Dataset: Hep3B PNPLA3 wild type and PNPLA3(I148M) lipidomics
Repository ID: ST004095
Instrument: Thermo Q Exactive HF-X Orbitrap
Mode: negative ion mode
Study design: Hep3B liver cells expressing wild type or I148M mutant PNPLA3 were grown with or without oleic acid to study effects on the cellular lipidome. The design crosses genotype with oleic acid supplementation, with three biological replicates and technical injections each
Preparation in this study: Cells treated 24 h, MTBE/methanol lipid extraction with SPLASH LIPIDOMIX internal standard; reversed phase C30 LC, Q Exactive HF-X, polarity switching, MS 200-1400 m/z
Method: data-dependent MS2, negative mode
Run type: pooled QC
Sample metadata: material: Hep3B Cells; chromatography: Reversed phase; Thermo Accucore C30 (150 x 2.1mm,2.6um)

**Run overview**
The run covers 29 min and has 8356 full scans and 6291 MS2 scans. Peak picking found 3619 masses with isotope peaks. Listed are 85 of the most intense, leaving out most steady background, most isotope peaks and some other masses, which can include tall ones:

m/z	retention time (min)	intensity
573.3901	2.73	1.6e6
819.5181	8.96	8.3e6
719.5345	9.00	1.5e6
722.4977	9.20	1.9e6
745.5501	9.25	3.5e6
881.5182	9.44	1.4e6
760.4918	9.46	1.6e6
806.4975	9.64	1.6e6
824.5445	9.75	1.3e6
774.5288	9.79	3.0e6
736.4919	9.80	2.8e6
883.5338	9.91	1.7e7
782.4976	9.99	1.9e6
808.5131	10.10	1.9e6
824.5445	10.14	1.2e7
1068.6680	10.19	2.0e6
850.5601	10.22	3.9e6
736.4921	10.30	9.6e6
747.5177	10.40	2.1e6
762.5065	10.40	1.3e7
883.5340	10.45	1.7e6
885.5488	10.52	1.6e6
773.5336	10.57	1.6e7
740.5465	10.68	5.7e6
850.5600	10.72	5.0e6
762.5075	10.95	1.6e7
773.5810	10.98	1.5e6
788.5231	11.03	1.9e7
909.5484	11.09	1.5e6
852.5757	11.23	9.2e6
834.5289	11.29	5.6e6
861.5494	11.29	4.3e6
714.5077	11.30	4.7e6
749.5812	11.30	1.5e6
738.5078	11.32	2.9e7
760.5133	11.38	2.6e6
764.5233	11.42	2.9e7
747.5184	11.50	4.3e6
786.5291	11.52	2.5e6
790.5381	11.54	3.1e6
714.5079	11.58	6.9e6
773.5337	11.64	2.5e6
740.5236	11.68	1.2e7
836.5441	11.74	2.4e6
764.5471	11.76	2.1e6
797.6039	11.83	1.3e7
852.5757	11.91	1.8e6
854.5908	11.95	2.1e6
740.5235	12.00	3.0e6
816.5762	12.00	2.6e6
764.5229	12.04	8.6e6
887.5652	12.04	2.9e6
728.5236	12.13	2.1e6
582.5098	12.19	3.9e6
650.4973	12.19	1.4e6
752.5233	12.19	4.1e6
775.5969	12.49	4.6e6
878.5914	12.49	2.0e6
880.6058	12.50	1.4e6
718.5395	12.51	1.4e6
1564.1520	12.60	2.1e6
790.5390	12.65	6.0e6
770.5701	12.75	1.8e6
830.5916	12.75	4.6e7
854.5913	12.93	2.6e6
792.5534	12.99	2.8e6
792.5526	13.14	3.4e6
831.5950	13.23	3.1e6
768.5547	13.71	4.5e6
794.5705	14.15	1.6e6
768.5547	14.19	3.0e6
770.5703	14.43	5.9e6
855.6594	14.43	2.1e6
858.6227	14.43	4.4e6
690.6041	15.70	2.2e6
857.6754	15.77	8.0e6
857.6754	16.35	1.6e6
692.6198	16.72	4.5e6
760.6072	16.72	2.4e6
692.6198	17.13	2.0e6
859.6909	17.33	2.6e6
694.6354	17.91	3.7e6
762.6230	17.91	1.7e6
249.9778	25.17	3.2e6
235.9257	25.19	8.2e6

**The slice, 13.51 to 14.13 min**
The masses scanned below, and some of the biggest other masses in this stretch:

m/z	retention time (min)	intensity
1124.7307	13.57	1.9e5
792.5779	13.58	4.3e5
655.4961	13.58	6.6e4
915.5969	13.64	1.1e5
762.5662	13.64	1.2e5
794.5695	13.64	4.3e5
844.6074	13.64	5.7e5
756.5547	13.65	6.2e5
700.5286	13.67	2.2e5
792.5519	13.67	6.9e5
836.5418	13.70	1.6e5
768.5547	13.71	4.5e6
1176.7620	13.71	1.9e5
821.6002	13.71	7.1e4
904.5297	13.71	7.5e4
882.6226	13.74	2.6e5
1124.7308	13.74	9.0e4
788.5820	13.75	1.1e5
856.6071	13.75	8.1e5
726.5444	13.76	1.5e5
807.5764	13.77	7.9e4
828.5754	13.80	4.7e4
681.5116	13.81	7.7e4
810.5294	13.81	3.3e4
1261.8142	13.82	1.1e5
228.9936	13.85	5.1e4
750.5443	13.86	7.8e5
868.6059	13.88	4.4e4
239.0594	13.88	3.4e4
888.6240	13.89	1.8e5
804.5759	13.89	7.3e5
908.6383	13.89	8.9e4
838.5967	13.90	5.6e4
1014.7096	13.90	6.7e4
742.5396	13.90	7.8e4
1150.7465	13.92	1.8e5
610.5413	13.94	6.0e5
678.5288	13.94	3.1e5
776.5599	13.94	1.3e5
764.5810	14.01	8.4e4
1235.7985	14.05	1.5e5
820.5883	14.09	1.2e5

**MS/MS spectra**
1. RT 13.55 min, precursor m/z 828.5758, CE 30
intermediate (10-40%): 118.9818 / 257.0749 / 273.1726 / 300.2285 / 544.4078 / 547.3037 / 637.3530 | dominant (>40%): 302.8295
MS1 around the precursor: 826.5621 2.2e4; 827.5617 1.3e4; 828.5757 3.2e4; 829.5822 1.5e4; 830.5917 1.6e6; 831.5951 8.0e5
Ion formula probably C45H83NO10P-. Some main peaks are unassigned, so the spectrum may be mixed.

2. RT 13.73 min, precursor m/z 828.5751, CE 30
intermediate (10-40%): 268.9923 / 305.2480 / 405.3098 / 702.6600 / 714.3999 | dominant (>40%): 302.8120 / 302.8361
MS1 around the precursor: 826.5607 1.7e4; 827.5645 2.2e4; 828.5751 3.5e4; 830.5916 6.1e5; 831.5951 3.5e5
Ion formula probably C45H83NO10P-. Some main peaks are unassigned, so the spectrum may be mixed.

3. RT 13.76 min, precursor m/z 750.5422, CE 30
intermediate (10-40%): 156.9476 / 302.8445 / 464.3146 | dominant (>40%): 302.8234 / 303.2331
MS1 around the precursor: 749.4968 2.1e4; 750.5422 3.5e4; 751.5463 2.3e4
A weak lead: PE O-38:5, C43H78NO7P, [M-H]-. Some main peaks are unassigned, so the spectrum may be mixed.

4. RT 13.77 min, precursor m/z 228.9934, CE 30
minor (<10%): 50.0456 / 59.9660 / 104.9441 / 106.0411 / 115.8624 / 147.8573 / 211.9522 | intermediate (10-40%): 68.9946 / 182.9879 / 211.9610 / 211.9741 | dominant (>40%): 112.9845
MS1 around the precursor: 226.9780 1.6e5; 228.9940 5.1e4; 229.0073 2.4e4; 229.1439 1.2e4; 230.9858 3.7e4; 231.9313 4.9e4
Mass differences fit CH2O2 to 182.9879. Formula: undetermined. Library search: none.

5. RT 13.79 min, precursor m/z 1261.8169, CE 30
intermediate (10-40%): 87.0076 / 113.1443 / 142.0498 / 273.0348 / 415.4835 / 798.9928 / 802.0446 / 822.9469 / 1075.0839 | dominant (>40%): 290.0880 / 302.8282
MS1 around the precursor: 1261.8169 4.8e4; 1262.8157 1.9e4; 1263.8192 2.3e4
Likely GM3 d18:1/24:1, CCCCCCCCC=CCCCCCCCCCCCCCC(=O)NC(COC1OC(CO)C(OC2OC(CO)C(O)C(OC3(C(=O)O)CC(O)C(NC(C)=O)C(C(O)C(O)CO)O3)C2O)C(O)C1O)C(O)C=CCCCCCCCCCCCCC or a close isomer (C65H118N2O21, [M-H]-). Some main peaks are unassigned, so the spectrum may be mixed.

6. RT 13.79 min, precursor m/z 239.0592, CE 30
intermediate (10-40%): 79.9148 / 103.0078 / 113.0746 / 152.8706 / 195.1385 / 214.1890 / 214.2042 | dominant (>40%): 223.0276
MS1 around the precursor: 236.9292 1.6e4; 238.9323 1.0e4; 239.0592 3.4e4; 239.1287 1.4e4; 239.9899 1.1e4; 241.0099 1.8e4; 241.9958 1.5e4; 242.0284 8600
Ranked ion formulas (unconfirmed): C8H15O6S-, score 0.12. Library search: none.

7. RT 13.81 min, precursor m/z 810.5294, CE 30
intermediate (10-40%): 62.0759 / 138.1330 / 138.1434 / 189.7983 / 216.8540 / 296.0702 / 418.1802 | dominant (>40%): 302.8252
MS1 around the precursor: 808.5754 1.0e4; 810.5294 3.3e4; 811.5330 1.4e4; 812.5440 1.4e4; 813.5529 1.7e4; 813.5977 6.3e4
Ion formula probably C44H77NO10P-. A better scan would help confirm this. Some main peaks are unassigned, so the spectrum may be mixed.

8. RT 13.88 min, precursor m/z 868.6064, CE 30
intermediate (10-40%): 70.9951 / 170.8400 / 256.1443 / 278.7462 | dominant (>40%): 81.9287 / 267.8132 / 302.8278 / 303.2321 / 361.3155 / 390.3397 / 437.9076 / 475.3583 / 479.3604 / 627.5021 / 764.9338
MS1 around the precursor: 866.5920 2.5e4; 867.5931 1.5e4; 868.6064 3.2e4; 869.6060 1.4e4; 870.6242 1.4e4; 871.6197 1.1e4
Ion formula probably C48H87NO10P-. Some main peaks are unassigned, so the spectrum may be mixed.

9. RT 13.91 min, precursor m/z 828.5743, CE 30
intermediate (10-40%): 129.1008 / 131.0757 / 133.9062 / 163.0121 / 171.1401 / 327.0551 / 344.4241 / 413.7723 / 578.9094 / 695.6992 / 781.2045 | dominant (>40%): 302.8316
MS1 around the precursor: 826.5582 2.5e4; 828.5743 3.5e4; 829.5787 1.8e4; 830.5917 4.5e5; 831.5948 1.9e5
Ion formula probably C45H83NO10P-. A better scan would help confirm this. Some main peaks are unassigned, so the spectrum may be mixed.

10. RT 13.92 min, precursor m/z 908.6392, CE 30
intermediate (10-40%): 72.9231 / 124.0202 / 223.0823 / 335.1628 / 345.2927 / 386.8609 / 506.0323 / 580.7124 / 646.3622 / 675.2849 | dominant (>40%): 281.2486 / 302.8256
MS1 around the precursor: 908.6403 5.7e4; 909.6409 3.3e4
Ion formula probably C51H91NO10P-. A better scan would help confirm this. Some main peaks are unassigned, so the spectrum may be mixed.

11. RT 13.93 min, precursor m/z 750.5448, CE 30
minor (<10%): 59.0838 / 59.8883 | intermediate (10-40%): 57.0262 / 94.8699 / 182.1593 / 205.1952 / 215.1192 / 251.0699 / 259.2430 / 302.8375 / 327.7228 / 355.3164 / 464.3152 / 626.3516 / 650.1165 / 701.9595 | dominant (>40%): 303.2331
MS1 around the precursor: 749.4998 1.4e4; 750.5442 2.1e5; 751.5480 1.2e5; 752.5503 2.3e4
Ion C43H77NO7P-, likely [M-H]- of C43H78NO7P; structure open.

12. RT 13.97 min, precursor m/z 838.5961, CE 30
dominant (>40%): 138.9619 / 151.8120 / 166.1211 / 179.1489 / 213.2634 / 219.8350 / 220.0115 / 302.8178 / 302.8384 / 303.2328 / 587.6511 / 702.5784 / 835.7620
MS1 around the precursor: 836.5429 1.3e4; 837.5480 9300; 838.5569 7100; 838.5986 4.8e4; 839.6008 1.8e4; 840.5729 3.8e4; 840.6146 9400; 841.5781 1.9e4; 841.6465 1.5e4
Ion formula probably C47H85NO9P-. Some main peaks are unassigned, so the spectrum may be mixed.

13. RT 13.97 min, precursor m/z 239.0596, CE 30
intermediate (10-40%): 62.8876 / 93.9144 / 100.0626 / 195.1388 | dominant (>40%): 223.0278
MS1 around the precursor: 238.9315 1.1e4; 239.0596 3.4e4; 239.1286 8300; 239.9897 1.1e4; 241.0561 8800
Ranked ion formulas (unconfirmed): C8H15O6S-, score 0.17. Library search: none.

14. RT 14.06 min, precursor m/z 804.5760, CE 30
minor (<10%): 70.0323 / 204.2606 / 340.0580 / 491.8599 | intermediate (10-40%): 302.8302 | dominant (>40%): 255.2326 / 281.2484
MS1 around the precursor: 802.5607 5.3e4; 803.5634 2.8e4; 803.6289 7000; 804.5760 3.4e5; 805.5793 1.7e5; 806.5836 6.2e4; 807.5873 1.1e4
The ion is C43H83NO10P-. (p = 1.00). Likely class: Glycerophospholipids.
Assigned peaks:
- m/z 255.2326 C16H31O2-
- m/z 281.2484 C18H33O2-

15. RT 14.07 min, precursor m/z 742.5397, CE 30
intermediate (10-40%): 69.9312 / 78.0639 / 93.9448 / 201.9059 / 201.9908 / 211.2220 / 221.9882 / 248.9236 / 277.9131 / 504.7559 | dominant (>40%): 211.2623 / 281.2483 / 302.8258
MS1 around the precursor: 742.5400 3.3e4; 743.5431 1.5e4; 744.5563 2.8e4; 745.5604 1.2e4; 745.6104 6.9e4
Ion formula probably C41H77NO8P-. Some main peaks are unassigned, so the spectrum may be mixed.

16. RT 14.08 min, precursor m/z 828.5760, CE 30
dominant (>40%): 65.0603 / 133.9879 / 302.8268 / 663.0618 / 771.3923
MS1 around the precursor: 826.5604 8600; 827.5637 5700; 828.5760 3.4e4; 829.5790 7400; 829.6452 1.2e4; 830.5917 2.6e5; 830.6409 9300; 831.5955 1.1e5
Ion formula probably C45H83NO10P-. Some main peaks are unassigned, so the spectrum may be mixed.

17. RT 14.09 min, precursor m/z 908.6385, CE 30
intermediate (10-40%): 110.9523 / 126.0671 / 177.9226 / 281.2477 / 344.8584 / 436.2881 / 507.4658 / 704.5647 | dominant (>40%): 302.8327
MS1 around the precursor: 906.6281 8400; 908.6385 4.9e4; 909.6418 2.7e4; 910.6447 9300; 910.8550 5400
Ion formula probably C51H91NO10P-. Some main peaks are unassigned, so the spectrum may be mixed.

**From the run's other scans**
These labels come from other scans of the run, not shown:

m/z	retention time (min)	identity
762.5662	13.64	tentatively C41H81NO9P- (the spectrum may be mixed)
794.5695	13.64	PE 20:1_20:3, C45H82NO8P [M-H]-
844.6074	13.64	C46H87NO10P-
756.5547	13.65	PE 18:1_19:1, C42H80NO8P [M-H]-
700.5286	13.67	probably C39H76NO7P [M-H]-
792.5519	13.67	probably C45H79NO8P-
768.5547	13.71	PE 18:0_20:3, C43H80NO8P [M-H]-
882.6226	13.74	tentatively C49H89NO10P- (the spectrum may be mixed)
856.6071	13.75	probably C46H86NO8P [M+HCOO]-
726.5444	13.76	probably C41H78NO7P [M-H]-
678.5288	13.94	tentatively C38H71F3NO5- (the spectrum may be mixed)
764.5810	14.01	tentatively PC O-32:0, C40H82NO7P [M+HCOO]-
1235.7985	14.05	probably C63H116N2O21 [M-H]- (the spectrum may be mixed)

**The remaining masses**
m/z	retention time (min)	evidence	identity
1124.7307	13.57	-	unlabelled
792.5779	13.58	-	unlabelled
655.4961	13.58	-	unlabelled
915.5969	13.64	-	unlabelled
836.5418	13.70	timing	probably [M-H+HCOONa]- of the molecule that gives 768.5547 (PE 18:0_20:3)
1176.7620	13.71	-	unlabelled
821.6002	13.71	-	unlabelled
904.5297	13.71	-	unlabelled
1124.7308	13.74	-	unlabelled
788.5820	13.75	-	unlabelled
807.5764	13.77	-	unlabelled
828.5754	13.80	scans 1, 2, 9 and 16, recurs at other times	tentatively C45H83NO10P- (the spectrum may be mixed) (perhaps background, or a peak's tail)
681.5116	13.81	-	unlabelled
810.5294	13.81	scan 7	tentatively C44H77NO10P- (the spectrum may be mixed)
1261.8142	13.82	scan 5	likely GM3 d18:1/24:1 or an isomer, C65H118N2O21 [M-H]- (the spectrum may be mixed)
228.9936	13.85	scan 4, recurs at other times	unlabelled (perhaps background, or a peak's tail)
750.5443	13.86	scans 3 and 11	tentatively PE O-38:5, C43H78NO7P [M-H]- (the spectrum may be mixed)
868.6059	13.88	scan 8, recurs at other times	tentatively C48H87NO10P- (the spectrum may be mixed) (perhaps background, or a peak's tail)
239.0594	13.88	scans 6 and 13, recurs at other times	unlabelled (perhaps background, or a peak's tail)
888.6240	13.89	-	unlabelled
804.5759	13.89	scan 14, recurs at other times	C43H83NO10P- (perhaps background, or a peak's tail)
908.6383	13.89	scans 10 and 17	tentatively C51H91NO10P- (the spectrum may be mixed)
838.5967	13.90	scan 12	tentatively C47H85NO9P- (the spectrum may be mixed)
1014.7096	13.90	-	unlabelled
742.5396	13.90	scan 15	tentatively C41H77NO8P- (the spectrum may be mixed)
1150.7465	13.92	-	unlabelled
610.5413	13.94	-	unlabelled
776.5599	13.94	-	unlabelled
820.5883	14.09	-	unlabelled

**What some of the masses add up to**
- At 13.71 min, 2 masses probably come from one molecule, PE 18:0_20:3 (C43H80NO8P): 768.5547 [M-H]- and 836.5418 [M-H+HCOONa]-.